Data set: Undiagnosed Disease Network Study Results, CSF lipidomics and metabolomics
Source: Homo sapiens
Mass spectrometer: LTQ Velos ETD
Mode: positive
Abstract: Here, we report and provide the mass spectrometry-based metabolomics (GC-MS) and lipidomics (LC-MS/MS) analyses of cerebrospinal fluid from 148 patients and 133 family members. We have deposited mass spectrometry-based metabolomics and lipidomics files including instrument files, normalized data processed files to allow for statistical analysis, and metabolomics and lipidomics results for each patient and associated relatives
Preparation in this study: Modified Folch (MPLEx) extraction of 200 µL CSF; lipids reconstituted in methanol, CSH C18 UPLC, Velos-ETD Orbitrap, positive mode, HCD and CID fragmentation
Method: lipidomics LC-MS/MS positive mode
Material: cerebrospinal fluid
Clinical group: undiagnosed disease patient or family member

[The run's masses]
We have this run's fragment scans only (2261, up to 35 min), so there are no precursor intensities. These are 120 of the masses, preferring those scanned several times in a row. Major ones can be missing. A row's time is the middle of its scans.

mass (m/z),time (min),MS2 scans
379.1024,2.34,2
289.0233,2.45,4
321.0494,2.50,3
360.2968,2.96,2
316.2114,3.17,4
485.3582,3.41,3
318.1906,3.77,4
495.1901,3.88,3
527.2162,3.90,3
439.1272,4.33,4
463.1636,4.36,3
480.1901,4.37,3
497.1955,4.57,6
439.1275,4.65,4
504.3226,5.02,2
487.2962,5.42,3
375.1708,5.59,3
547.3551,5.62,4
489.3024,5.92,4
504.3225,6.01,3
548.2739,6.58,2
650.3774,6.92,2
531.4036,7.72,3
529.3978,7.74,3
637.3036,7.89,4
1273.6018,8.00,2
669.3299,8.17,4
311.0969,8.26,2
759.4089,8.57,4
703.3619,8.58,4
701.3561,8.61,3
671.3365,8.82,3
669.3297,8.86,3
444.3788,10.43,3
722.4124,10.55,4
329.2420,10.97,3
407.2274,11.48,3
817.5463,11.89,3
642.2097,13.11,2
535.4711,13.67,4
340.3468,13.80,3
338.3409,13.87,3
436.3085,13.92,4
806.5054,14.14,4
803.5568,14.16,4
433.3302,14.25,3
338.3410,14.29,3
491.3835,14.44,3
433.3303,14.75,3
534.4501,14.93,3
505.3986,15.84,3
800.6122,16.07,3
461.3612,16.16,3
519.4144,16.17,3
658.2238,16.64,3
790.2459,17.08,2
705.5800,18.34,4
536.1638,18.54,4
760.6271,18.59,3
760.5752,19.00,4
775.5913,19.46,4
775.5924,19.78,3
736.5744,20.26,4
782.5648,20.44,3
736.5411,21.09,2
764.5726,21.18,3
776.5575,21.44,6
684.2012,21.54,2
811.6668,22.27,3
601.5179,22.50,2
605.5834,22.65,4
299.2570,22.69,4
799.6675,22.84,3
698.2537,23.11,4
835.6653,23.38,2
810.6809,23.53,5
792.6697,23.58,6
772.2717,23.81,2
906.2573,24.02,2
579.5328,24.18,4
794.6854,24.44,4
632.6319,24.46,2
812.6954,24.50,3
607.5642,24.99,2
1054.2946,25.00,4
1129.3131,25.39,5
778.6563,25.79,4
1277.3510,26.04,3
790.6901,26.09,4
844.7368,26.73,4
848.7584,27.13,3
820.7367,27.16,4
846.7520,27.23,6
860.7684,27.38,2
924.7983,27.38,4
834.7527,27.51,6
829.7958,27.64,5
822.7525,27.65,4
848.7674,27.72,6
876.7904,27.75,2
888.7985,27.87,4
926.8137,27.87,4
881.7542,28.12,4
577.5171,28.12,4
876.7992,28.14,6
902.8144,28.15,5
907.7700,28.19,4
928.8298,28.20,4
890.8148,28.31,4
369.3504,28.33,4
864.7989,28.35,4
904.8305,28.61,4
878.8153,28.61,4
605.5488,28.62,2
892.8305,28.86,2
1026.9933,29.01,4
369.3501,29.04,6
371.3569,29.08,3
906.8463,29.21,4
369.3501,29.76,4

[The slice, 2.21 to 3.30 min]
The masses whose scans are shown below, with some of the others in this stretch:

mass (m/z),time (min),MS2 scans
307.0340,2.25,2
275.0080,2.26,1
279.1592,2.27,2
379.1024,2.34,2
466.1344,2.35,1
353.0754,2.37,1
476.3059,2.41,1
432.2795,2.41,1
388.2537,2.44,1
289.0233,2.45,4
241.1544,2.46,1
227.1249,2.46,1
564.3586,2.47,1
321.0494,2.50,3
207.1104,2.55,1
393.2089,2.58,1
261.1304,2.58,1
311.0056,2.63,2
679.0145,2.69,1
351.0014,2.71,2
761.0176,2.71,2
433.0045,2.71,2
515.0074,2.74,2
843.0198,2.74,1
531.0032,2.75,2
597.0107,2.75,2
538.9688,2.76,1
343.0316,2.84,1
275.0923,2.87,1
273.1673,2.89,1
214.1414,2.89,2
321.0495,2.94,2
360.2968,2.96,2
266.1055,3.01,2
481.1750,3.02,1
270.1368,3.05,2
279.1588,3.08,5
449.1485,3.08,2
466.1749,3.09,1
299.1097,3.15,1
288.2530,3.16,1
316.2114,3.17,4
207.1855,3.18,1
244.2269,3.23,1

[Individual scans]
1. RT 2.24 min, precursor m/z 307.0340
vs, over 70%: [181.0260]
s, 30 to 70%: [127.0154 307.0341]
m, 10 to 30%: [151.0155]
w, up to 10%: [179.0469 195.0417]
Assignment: Best ion formula, uncertain: C7H17O9P2+. This ion alone may not settle the call.
Fragment ions: m/z 307.0341 C7H17O9P2+ precursor; m/z 195.0417 C6H12O5P+; m/z 181.0260 C5H10O5P+; m/z 151.0155 C4H8O4P+; m/z 127.0154 C2H8O4P+

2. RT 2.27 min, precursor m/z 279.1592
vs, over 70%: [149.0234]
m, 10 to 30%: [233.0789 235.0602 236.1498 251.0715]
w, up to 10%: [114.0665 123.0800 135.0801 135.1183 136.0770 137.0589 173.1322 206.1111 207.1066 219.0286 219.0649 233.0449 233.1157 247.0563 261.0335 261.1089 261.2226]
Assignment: Best ion formula, uncertain: C16H23O4+. Likely class: Benzene and substituted derivatives.
Chance of each structure for C16H22O4 [M+H]+: Dibutyl phthalate, CCCCOC(=O)c1ccccc1C(=O)OCCCC: 11%; other: 89%
Fragment ions: m/z 173.1322 C13H17+; m/z 149.0234 C8H5O3+; m/z 137.0589 C8H9O2+; m/z 135.0801 C9H11O+; m/z 123.0800 C8H11O+

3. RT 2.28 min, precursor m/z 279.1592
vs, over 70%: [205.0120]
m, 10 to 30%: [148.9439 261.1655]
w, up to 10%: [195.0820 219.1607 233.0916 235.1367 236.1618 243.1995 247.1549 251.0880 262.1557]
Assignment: Best ion formula, uncertain: C16H23O4+. This scan alone may not settle the call. Much of the strong signal is not assigned to this ion.

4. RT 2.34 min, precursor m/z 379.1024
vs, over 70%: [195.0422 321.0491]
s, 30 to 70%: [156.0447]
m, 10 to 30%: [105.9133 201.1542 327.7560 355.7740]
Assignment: Ranked ion formulas (unconfirmed): C19H15N4O5+, score 0.16. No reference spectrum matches.

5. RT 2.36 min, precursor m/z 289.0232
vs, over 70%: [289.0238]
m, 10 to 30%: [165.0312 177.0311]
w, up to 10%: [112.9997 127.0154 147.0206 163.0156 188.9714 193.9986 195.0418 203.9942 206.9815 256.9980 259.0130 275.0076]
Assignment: Likely COP1(=O)OCC2(CO1)COP(=O)(OC)OC2 (C7H14O8P2, [M+H]+).
Chance of each structure for C7H14O8P2 [M+H]+: COP1(=O)OCC2(CO1)COP(=O)(OC)OC2: 78%; other: 22%
Fragment ions: m/z 289.0238 C7H15O8P2+ precursor; m/z 275.0076 C6H13O8P2+ (loss of CH2); m/z 259.0130 C6H13O7P2+ (loss of CH2O); m/z 256.9980 C6H11O7P2+ (loss of CH4O); m/z 206.9815 C2H9O7P2+ (loss of C5H6O); m/z 195.0418 C6H12O5P+ (loss of CH3O3P); m/z 188.9714 C2H7O6P2+; m/z 177.0311 C6H10O4P+; m/z 165.0312 C5H10O4P+; m/z 163.0156 C5H8O4P+; m/z 147.0206 C5H8O3P+; m/z 127.0154 C2H8O4P+; m/z 112.9997 CH6O4P+

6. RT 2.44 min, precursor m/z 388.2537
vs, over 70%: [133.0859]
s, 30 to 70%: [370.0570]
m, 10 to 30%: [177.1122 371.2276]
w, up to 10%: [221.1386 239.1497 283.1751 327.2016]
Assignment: Likely Octaethylene glycol, OCCOCCOCCOCCOCCOCCOCCOCCO (C16H34O9, [M+NH4]+). Likely class: Organooxygen compounds.
Chance of each structure for C16H34O9 [M+NH4]+: Octaethylene glycol, OCCOCCOCCOCCOCCOCCOCCOCCO: 90%; other: 10%
Fragment ions: m/z 371.2276 C16H35O9+ (loss of NH3); m/z 327.2016 C14H31O8+ from *OCCOCCOCCOCCOCCOCCOCCO; m/z 177.1122 C8H17O4+ from *CCOCCOCCOCCO; m/z 133.0859 C6H13O3+ from *CCOCCOCCO

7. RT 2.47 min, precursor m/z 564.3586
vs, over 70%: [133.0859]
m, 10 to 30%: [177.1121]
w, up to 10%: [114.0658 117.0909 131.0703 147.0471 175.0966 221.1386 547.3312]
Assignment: C24H50O13, seen as [M+NH4]+; assigned to dodecaethylene glycol, OCCOCCOCCOCCOCCOCCOCCOCCOCCOCCOCCOCCO. Likely class: Organooxygen compounds.
Chance of each structure for C24H50O13 [M+NH4]+: dodecaethylene glycol, OCCOCCOCCOCCOCCOCCOCCOCCOCCOCCOCCOCCO: 92%; other: 8%
Fragment ions: m/z 177.1121 C8H17O4+ from *CCOCCOCCOCCO; m/z 133.0859 C6H13O3+ from *CCOCCOCCO; m/z 131.0703 C6H11O3+

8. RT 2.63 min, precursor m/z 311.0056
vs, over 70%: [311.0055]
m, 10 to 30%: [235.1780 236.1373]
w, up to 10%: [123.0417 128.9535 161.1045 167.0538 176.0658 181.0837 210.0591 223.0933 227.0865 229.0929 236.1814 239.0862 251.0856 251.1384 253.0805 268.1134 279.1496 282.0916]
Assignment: Best ion formula, uncertain: C7H14NaO8P2+. This ion alone may not settle the call.

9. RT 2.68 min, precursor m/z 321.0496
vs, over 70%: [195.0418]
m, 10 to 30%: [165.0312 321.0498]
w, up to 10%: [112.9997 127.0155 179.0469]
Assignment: Ranked ion formulas (unconfirmed): C8H19O9P2+, score 0.69. The first would be C8H18O9P2 as [M+H]+. Assuming C8H19O9P2+: peaks explained: 195.0418 C6H12O5P+, 165.0312 C5H10O4P+, 127.0155 C2H8O4P+. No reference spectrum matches.

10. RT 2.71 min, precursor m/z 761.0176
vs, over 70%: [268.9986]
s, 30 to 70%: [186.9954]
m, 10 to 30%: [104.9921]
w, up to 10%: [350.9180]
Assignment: Reads as salt cluster ion (C18H27O18Na10+).

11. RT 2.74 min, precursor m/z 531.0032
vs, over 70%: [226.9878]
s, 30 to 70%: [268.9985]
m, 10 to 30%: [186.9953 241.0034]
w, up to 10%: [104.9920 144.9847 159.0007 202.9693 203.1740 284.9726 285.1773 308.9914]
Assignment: Likely inorganic or metal-containing ion. This scan alone may not settle the call.

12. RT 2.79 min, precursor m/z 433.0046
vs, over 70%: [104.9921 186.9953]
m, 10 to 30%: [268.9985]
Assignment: Reads as salt cluster ion (C10H15O10Na6+).

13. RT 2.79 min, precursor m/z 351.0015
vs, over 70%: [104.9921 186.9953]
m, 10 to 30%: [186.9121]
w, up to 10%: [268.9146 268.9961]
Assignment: Reads as salt cluster ion (C8H12O8Na5+).

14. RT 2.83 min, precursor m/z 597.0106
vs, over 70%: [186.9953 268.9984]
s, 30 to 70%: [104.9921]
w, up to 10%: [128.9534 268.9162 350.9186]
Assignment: Reads as salt cluster ion (C14H21O14Na8+).

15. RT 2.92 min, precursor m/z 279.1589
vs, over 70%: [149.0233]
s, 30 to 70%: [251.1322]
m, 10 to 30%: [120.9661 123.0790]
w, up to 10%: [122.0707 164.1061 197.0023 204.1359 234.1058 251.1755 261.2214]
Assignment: Likely formula C16H22O4 ([M+H]+, ion C16H23O4+). Likely class: Benzene and substituted derivatives.
Chance of each structure for C16H22O4 [M+H]+: Dibutyl phthalate, CCCCOC(=O)c1ccccc1C(=O)OCCCC: 29%; other: 71%
Fragment ions: m/z 149.0233 C8H5O3+

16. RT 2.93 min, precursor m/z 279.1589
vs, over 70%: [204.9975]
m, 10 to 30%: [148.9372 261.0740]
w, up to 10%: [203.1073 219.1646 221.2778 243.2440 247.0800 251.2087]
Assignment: Best ion formula, uncertain: C16H23O4+. This scan alone may not settle the call. Much of the strong signal is not assigned to this ion.

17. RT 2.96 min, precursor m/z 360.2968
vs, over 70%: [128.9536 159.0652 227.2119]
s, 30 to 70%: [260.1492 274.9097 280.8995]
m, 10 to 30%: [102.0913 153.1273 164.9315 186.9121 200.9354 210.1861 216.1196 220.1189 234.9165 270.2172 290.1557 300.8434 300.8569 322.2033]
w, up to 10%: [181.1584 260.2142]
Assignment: By mass alone: 159.0652 C7H11O4+, 153.1273 C10H17O+, 102.0913 C5H12NO+. No confident formula. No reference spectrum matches.

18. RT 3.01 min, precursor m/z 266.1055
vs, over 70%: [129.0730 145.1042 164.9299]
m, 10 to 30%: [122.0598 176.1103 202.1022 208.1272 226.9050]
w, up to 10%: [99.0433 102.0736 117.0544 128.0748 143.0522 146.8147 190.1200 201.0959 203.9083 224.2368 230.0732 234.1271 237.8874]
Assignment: By mass alone: 122.0598 C7H8NO+, 117.0544 C5H9O3+. No confident formula. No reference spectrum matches.

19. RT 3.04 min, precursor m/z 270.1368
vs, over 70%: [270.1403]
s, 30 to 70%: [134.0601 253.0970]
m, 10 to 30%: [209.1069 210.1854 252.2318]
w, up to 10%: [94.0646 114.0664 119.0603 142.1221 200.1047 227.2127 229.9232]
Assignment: By mass alone: 119.0603 C7H7N2+, 94.0646 C6H8N+. No confident formula. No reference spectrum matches.

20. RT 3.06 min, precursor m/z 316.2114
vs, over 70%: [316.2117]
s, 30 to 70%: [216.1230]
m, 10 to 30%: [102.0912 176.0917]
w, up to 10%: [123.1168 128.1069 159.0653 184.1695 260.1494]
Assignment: Tentatively COC(=O)CCC(=O)OCCN1C(C)(C)CC(O)CC1(C)C (C16H29NO5, [M+H]+).
Chance of each structure for C16H29NO5 [M+H]+: COC(=O)CCC(=O)OCCN1C(C)(C)CC(O)CC1(C)C: 64%; C=C(CC(=O)OC)OOCCN1C(C)(C)CC(O)CC1(C)C: 6%; COC(=O)CCC(=O)OCCN1C(C)(C)CCC(O)C1(C)C: 3%; other: 27%
Fragment ions: m/z 316.2117 C16H30NO5+ precursor; m/z 260.1494 C12H22NO5+ (loss of C4H8); m/z 216.1230 C10H18NO4+; m/z 176.0917 C7H14NO4+; m/z 159.0653 C7H11O4+; m/z 123.1168 C9H15+; m/z 102.0912 C5H12NO+

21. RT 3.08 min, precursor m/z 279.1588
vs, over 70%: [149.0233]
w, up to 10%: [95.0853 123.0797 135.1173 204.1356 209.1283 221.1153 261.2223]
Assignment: [M+H]+ of C16H22O4; a weak lead is Dibutyl phthalate, CCCCOC(=O)c1ccccc1C(=O)OCCCC or something close to it. Likely class: Benzene and substituted derivatives.
Fragment ions: m/z 149.0233 C8H5O3+

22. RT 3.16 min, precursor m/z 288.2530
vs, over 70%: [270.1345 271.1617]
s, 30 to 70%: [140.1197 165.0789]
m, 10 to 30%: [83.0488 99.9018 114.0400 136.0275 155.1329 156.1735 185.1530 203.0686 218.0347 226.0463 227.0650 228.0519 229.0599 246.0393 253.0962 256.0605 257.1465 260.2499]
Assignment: Best ion formula, uncertain: C16H34NO3+.

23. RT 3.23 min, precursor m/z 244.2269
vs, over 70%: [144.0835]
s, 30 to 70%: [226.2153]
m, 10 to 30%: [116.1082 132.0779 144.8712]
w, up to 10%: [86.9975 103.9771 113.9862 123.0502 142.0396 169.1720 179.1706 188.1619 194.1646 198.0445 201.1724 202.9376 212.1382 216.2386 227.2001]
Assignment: Best ion formula, uncertain: C14H30NO2+.

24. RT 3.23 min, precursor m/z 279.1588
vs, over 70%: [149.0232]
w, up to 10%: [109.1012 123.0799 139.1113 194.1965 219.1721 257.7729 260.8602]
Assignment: Likely formula C16H22O4 ([M+H]+, ion C16H23O4+). Likely class: Benzene and substituted derivatives.
Chance of each structure for C16H22O4 [M+H]+: Dibutyl phthalate, CCCCOC(=O)c1ccccc1C(=O)OCCCC: 14%; Diisobutyl phthalate, CC(C)COC(=O)c1ccccc1C(=O)OCC(C)C: 6%; Octyl hydrogen phthalate, CCCCCCCCOC(=O)c1ccccc1C(=O)O: 4%; other: 76%
Fragment ions: m/z 149.0232 C8H5O3+

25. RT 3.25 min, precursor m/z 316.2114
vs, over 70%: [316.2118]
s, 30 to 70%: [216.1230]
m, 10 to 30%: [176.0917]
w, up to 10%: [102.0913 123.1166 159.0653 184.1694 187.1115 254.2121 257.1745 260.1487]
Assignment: Tentatively COC(=O)CCC(=O)OCCN1C(C)(C)CC(O)CC1(C)C (C16H29NO5, [M+H]+).
Chance of each structure for C16H29NO5 [M+H]+: COC(=O)CCC(=O)OCCN1C(C)(C)CC(O)CC1(C)C: 64%; C=C(CC(=O)OC)OOCCN1C(C)(C)CC(O)CC1(C)C: 6%; COC(=O)CCC(=O)OCCN1C(C)(C)CCC(O)C1(C)C: 3%; other: 27%
Fragment ions: m/z 316.2118 C16H30NO5+ precursor; m/z 257.1745 C14H25O4+ (loss of C2H5NO); m/z 216.1230 C10H18NO4+; m/z 176.0917 C7H14NO4+; m/z 159.0653 C7H11O4+; m/z 123.1166 C9H15+; m/z 102.0913 C5H12NO+

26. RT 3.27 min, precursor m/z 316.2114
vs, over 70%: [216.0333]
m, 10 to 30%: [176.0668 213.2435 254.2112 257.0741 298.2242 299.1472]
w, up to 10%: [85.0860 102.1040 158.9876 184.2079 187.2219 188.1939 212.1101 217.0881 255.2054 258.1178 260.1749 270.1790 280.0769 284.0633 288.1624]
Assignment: The ion is C16H30NO5+. This scan alone may not settle the call. Much of the strong signal is not assigned to this ion.

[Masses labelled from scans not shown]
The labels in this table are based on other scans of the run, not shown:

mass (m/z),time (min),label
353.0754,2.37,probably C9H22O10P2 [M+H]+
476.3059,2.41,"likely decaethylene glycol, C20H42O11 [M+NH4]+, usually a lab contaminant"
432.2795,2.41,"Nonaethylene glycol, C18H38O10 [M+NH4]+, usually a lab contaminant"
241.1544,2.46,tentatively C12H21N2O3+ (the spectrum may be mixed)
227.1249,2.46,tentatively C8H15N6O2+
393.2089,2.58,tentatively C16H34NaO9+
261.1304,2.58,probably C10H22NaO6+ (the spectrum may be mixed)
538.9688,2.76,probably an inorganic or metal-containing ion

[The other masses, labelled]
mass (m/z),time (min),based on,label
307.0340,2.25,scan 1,tentatively C7H17O9P2+
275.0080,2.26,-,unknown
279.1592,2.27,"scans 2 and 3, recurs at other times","tentatively C16H23O4+ (perhaps background, or a peak's tail)"
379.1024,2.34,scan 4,unknown
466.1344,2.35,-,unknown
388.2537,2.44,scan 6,"likely Octaethylene glycol, C16H34O9 [M+NH4]+, usually a lab contaminant"
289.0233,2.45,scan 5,"likely COP1(=O)OCC2(CO1)COP(=O)(OC)OC2, C7H14O8P2 [M+H]+, usually a lab contaminant"
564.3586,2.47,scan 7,"dodecaethylene glycol, C24H50O13 [M+NH4]+, usually a lab contaminant"
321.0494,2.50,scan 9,unknown
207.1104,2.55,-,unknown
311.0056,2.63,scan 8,tentatively C7H14NaO8P2+
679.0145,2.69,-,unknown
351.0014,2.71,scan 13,probably a salt cluster ion
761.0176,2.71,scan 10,probably a salt cluster ion
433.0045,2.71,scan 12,probably a salt cluster ion
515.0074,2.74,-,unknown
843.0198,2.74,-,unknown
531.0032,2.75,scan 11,probably an inorganic or metal-containing ion
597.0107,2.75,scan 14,probably a salt cluster ion
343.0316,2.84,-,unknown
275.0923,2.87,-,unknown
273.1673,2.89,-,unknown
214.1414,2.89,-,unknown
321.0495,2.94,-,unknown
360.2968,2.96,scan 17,unknown
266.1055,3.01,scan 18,unknown
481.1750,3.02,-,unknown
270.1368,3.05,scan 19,unknown
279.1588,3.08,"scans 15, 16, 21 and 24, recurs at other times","tentatively Dibutyl phthalate or an isomer, C16H22O4 [M+H]+, usually a lab contaminant (perhaps background, or a peak's tail)"
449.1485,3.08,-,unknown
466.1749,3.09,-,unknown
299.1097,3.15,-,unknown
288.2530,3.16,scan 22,tentatively C16H34NO3+
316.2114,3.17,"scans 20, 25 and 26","tentatively COC(=O)CCC(=O)OCCN1C(C)(C)CC(O)CC1(C)C, C16H29NO5 [M+H]+, usually a lab contaminant"
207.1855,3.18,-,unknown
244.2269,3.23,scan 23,tentatively C14H30NO2+